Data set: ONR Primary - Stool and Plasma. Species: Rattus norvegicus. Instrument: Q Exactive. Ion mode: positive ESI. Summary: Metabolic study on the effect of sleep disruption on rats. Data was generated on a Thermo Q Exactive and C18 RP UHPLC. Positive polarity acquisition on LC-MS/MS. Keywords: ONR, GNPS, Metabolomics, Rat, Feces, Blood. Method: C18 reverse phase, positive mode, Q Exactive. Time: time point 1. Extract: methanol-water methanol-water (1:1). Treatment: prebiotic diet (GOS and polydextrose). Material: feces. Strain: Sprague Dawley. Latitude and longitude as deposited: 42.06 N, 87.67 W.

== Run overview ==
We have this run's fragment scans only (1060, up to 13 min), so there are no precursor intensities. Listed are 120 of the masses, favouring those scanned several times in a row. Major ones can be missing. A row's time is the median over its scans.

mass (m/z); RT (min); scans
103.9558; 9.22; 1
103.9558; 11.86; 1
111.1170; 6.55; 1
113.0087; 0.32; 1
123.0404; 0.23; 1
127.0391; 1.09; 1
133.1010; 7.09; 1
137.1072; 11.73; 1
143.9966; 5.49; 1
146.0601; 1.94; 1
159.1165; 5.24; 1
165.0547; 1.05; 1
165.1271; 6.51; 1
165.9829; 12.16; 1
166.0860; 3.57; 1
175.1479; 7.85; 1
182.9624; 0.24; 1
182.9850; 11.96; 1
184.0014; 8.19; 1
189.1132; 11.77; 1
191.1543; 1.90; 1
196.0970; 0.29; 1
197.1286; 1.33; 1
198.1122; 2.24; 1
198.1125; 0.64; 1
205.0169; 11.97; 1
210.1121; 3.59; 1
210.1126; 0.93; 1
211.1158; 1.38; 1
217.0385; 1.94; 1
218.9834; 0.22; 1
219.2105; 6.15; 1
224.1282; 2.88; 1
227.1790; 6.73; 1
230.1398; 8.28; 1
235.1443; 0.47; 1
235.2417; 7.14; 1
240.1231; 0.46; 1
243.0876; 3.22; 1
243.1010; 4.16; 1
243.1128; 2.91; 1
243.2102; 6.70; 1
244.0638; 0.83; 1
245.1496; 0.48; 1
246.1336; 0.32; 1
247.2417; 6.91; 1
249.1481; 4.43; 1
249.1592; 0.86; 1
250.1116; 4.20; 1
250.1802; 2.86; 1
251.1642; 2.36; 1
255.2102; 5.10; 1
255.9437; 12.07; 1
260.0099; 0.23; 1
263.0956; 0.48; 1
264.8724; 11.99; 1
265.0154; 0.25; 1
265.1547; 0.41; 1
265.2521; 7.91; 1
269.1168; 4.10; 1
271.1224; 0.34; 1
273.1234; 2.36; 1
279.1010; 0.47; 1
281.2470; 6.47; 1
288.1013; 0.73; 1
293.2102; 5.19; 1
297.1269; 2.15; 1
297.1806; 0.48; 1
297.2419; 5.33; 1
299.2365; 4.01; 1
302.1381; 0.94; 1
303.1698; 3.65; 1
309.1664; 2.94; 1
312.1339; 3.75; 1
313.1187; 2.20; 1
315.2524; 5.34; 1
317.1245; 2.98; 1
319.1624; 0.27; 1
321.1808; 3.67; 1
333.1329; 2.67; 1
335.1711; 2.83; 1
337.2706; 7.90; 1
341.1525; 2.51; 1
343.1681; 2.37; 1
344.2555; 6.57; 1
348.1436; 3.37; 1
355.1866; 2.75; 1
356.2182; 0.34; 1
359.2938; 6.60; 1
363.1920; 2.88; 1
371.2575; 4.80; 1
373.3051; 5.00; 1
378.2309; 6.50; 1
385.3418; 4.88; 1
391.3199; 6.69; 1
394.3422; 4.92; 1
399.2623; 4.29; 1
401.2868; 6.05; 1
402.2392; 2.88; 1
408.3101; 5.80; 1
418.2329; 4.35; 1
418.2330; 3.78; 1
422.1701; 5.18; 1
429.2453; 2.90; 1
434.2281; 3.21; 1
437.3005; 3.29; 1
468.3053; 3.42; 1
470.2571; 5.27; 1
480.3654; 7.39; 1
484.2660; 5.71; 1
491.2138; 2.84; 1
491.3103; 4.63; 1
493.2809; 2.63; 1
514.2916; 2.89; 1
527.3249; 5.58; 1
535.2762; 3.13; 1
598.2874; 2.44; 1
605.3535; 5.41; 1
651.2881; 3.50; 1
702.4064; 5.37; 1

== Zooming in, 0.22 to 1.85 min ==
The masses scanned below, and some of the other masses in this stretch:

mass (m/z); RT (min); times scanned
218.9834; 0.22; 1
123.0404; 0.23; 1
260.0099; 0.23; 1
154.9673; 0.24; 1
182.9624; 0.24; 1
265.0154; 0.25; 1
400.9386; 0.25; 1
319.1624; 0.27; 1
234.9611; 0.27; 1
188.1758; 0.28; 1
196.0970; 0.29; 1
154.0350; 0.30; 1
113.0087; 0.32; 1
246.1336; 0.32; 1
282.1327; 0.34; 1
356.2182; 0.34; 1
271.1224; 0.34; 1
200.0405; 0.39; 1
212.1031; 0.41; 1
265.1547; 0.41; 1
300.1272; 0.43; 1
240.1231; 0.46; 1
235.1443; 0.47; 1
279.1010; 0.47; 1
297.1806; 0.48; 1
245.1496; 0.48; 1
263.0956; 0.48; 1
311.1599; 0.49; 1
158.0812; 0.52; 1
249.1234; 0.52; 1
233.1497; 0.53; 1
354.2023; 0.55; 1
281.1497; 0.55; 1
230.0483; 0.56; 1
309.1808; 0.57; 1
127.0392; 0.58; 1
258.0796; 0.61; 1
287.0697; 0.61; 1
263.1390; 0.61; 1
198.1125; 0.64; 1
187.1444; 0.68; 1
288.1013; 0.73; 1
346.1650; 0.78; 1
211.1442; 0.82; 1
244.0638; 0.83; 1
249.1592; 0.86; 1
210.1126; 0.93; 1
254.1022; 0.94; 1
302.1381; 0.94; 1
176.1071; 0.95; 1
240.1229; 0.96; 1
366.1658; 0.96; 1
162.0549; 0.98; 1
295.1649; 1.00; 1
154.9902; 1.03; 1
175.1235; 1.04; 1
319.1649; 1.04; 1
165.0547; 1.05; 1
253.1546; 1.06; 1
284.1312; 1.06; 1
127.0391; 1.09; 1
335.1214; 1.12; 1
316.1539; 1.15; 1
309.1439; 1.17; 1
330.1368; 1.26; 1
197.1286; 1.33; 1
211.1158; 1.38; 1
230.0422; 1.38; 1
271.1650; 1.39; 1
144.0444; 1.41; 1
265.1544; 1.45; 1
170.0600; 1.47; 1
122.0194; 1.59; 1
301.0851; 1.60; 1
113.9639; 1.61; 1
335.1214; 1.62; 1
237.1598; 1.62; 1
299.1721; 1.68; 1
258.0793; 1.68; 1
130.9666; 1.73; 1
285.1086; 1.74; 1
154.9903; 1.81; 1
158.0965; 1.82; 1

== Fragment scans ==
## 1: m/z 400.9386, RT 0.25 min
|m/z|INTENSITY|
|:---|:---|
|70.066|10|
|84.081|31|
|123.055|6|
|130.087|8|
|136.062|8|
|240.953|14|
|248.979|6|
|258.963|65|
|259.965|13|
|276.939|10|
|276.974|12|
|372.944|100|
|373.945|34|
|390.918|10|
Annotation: Reads as inorganic or metal-containing ion. Estimated probability 0.80.

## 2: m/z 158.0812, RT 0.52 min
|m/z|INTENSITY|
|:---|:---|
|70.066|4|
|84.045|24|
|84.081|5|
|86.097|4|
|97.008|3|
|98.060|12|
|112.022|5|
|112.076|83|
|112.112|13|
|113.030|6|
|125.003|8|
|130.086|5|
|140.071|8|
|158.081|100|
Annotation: Ion formula C7H12NO3+; adduct and structure open. Estimated probability 1.00. Likely class: Carboxylic acids and derivatives.
Structure candidates, most likely first: 2-(ethylamino)pentanedioic acid, CCNC(CCC(=O)O)C(=O)O as [M+H-H2O]+: 10%; 1-ethyl-5-oxopyrrolidine-2-carboxylic acid, CCN1C(=O)CCC1C(=O)O as [M+H]+: 6%; not listed: 84%

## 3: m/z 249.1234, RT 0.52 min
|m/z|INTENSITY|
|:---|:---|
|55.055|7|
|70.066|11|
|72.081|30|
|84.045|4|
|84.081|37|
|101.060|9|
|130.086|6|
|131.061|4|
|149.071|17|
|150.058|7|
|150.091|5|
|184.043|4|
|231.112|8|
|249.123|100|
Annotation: Level 4: C13H16N2O3 | [M+H]+.

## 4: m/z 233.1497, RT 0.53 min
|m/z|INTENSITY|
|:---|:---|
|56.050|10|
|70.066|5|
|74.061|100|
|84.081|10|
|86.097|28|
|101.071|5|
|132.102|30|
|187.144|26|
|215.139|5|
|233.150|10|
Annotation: Ion formula C10H21N2O4+; adduct and structure open. Estimated probability 1.00. Likely class: Carboxylic acids and derivatives.

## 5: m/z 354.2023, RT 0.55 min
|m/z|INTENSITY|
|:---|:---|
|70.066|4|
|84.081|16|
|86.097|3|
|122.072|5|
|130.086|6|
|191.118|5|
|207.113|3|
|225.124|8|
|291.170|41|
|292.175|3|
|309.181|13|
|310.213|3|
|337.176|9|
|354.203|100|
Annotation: Tentative composition C17H28N3O5+. Estimated probability 0.64.

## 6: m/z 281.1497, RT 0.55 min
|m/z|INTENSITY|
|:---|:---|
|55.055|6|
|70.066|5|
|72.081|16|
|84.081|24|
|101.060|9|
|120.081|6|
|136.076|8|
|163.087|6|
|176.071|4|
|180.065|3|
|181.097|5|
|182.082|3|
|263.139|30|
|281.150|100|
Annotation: Likely formula C14H20N2O4 ([M+H]+, ion C14H21N2O4+). Estimated probability 0.75.
Structure candidates for C14H20N2O4 [M+H]+, most likely first: 2-(5-aminopentanoylamino)-3-(4-hydroxyphenyl)propanoic acid, NCCCCC(=O)NC(Cc1ccc(O)cc1)C(=O)O: 31%; Val-Tyr, CC(C)C(N)C(=O)NC(Cc1ccc(O)cc1)C(=O)O: 8%; not listed: 61%

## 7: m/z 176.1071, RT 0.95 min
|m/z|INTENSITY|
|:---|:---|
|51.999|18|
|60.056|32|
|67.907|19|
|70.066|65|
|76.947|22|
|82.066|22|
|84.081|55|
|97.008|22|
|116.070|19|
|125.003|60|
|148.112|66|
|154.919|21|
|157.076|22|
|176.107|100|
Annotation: Tentative composition C11H14NO+. Estimated probability 0.77.

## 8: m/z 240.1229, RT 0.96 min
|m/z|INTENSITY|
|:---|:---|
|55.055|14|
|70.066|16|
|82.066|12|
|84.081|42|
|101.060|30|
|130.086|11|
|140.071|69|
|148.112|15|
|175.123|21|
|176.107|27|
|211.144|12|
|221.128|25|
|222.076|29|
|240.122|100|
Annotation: Likely formula C12H17NO4 ([M+H]+, ion C12H18NO4+). Estimated probability 0.81.

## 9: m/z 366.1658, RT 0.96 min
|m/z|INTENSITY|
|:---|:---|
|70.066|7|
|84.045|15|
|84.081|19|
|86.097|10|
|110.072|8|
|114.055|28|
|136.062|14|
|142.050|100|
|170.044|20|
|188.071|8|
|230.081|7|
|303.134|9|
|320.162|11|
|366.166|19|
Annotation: Tentative composition C17H24N3O6+. This scan alone may not settle the call. Estimated probability 0.72.
Structure candidates for C17H23N3O6 [M+H]+, most likely first: Ala-Phe-Glu, CC(N)C(=O)NC(Cc1ccccc1)C(=O)NC(CCC(=O)O)C(=O)O: 6%; Phe-Ala-Glu, CC(NC(=O)C(N)Cc1ccccc1)C(=O)NC(CCC(=O)O)C(=O)O: 5%; not listed: 89%

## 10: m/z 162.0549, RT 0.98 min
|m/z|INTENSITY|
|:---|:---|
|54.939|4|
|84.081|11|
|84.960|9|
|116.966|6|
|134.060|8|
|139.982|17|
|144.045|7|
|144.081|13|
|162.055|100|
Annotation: Tentative composition C9H8NO2+.

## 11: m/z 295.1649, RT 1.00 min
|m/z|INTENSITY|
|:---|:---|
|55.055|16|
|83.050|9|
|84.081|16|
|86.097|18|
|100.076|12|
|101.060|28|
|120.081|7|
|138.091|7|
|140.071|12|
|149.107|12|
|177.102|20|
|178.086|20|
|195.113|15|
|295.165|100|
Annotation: [M+H]+ of C15H22N2O4; probably Ile-Tyr, CCC(C)C(N)C(=O)NC(Cc1ccc(O)cc1)C(=O)O or a near isomer. This scan alone may not settle the call. Estimated probability 0.74.
Structure candidates for C15H22N2O4 [M+H]+, most likely first: Ile-Tyr, CCC(C)C(N)C(=O)NC(Cc1ccc(O)cc1)C(=O)O: 35%; H-Leu-Tyr-OH, CC(C)CC(N)C(=O)NC(Cc1ccc(O)cc1)C(=O)O: 18%; not listed: 47%

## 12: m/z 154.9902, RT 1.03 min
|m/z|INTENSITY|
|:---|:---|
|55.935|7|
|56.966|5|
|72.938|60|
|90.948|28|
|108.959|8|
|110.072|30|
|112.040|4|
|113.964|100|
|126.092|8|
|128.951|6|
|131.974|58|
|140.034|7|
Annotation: Reads as inorganic or metal-containing ion. Estimated probability 0.80.

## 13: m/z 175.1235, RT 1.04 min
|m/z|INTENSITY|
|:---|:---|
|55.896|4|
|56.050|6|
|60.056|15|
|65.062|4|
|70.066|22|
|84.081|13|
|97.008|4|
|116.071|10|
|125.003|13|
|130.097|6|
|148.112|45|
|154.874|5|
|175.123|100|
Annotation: Likely formula C11H14N2 ([M+H]+, ion C11H15N2+). Estimated probability 0.82.

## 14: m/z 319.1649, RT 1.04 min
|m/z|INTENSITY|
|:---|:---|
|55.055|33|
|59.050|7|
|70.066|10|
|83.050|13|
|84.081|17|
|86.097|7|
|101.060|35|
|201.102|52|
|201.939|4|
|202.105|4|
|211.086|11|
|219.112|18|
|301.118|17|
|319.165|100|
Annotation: Ranked ion formulas (unconfirmed): C17H23N2O4+, score 0.72. Top candidate: [M+H]+ of C17H22N2O4. Small ions: 101.060 C5H9O2+, 84.081 C5H10N+, 83.050 C5H7O+, 70.066 C4H8N+, 55.055 C4H7+. Often a marker: 84.081 (lysine or pipecolate immonium), 70.066 (proline immonium); isomers are possible.

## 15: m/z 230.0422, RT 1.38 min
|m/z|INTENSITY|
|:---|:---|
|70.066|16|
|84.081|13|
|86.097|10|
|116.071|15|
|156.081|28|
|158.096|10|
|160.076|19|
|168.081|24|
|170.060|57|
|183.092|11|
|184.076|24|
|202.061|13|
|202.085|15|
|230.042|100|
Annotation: Small ions: 116.071 C5H10NO2+, 70.066 C4H8N+. Often a marker: 70.066 (proline immonium); isomers are possible.

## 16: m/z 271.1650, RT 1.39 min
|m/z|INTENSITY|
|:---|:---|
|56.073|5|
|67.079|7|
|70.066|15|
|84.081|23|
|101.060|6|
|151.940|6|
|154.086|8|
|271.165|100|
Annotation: Tentative composition C13H23N2O4+. This scan alone may not settle the call. Estimated probability 0.72.

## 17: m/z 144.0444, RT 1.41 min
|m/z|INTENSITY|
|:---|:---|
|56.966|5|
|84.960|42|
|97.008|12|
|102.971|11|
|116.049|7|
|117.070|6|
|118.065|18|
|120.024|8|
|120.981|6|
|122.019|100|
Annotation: Tentative composition C9H6NO+. This scan alone may not settle the call. Some main peaks are unassigned, so the spectrum may be mixed.

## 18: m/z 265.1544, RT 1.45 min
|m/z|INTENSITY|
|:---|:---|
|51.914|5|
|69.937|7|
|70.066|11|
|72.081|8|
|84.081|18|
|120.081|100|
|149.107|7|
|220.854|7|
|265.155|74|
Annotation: [M+H]+ of C14H20N2O3; a weak lead is CC(C)C(NC(=O)CNCc1ccccc1)C(=O)O or something close to it. Estimated probability 0.58.

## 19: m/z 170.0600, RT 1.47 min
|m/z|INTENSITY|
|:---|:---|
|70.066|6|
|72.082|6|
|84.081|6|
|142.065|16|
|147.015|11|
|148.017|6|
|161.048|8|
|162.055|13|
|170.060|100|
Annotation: Ion formula C11H8NO+; adduct and structure open. This scan alone may not settle the call.

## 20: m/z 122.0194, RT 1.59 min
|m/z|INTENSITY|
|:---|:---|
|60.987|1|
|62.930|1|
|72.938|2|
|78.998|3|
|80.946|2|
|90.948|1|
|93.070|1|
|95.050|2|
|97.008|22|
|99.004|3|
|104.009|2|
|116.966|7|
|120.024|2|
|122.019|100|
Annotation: Unassigned.

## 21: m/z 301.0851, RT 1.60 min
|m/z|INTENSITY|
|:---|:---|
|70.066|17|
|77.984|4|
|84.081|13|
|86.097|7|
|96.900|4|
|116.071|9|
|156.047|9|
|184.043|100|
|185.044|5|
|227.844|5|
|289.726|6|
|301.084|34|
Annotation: Tentative composition C12H17N2O5S+. Estimated probability 0.79.

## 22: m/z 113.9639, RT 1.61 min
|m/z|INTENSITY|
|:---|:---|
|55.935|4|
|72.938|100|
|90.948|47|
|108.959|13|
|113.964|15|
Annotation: Reads as iron adduct ion (FeC2H4NO+). Estimated probability 0.97.

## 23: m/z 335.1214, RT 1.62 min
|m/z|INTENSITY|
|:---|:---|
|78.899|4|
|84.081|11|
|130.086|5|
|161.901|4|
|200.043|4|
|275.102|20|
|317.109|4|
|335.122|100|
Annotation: Likely formula C14H20N2O6 ([M+Na]+, ion C14H20N2NaO6+). Another ion of the same compound would help confirm this. Estimated probability 0.70.

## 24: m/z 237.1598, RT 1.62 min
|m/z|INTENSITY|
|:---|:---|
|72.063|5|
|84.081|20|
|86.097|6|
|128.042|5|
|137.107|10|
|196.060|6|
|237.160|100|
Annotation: Tentative composition C13H21N2O2+. Estimated probability 0.52.

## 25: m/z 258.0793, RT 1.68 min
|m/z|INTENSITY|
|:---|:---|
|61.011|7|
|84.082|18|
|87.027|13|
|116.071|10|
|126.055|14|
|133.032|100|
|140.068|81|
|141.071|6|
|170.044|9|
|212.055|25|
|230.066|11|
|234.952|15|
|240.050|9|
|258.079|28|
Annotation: Small ions: 116.071 C5H10NO2+, 84.082 C5H10N+. Often a marker: 84.082 (lysine or pipecolate immonium); isomers are possible.

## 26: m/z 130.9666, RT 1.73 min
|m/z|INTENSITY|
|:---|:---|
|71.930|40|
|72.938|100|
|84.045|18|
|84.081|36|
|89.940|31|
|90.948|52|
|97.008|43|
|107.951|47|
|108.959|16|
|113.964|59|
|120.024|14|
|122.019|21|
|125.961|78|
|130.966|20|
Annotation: Reads as inorganic or metal-containing ion. Estimated probability 0.80.

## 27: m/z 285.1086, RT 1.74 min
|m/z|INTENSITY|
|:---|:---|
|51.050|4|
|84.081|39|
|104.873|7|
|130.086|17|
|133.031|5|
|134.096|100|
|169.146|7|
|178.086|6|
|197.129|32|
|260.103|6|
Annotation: Ranked ion formulas (unconfirmed): C12H17N2O6+, score 0.16. Small ions: 130.086 C6H12NO2+, 84.081 C5H10N+. Often a marker: 84.081 (lysine or pipecolate immonium); isomers are possible.

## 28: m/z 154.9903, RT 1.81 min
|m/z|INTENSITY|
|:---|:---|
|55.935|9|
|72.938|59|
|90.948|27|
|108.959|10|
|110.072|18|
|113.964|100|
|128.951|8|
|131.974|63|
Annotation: Reads as inorganic or metal-containing ion. Estimated probability 0.80.

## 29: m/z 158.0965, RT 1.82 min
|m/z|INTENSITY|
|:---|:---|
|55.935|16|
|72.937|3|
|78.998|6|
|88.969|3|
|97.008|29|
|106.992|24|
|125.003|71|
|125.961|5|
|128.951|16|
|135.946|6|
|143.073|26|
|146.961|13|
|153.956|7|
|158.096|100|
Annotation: Ion formula C11H12N+; adduct and structure open. Possibly formed in the source. Some main peaks are unassigned, so the spectrum may be mixed.

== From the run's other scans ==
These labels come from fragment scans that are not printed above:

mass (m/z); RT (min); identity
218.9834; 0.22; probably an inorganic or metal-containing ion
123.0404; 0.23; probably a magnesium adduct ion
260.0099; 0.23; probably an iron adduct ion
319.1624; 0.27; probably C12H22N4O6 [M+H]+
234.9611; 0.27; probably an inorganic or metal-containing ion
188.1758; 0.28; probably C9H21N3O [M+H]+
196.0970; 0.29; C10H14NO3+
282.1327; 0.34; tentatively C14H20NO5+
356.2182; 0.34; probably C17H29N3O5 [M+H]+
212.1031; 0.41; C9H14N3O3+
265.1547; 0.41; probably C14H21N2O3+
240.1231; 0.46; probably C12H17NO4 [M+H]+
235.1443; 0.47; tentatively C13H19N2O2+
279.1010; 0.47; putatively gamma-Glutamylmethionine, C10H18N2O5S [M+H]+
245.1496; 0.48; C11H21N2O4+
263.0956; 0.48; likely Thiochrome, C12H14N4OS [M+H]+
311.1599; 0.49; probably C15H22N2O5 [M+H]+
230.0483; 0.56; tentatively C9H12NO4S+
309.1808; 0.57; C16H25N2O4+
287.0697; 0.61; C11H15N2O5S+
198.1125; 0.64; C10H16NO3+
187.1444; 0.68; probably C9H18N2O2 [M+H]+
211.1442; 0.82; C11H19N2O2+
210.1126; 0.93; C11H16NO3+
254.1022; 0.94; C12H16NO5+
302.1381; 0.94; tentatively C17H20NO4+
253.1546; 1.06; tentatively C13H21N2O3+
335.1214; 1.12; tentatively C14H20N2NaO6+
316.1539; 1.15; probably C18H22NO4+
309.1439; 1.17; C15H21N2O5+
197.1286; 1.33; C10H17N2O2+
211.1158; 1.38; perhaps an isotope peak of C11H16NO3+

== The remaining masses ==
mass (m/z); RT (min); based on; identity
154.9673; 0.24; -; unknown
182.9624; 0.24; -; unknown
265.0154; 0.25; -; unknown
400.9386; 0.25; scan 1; probably an inorganic or metal-containing ion
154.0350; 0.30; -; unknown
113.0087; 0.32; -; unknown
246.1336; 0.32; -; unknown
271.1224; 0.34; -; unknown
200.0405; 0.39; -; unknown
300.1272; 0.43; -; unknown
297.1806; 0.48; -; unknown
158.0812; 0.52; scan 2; C7H12NO3+
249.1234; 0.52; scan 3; probably C13H16N2O3 [M+H]+
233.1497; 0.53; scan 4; C10H21N2O4+
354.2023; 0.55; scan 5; tentatively C17H28N3O5+
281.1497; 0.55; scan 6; probably C14H20N2O4 [M+H]+
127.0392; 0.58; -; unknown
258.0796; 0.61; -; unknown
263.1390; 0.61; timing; probably [M+H-H2O]+ of the molecule that gives 281.1497 (C14H20N2O4)
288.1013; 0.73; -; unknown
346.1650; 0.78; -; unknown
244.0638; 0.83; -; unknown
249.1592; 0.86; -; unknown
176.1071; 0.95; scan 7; tentatively C11H14NO+
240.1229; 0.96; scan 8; probably C12H17NO4 [M+H]+
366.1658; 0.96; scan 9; tentatively C17H24N3O6+
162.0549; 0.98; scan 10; tentatively C9H8NO2+
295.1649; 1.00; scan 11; likely Ile-Tyr or an isomer, C15H22N2O4 [M+H]+
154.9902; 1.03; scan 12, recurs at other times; probably an inorganic or metal-containing ion (perhaps background, or a peak's tail)
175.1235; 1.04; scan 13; probably C11H14N2 [M+H]+
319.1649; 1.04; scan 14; unknown
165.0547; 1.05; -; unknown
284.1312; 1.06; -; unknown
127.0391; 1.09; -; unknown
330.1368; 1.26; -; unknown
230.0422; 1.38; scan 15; unknown
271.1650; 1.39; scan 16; tentatively C13H23N2O4+
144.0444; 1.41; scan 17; tentatively C9H6NO+ (the spectrum may be mixed)
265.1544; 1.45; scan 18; tentatively CC(C)C(NC(=O)CNCc1ccccc1)C(=O)O or an isomer, C14H20N2O3 [M+H]+
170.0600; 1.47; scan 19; probably C11H8NO+
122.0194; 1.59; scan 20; unknown
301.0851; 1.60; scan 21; tentatively C12H17N2O5S+
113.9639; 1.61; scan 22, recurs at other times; probably an iron adduct ion (perhaps background, or a peak's tail)
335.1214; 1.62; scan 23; probably C14H20N2O6 [M+Na]+
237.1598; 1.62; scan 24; tentatively C13H21N2O2+
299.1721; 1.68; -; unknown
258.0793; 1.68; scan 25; unknown
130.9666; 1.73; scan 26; probably an inorganic or metal-containing ion
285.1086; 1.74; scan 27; unknown
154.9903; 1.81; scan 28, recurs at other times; probably an inorganic or metal-containing ion (perhaps background, or a peak's tail)
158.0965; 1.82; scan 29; probably C11H12N+ (the spectrum may be mixed)

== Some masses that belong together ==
- At 0.55 min, 2 masses probably come from one molecule, C14H20N2O4: 281.1497 [M+H]+ and 263.1390 [M+H-H2O]+.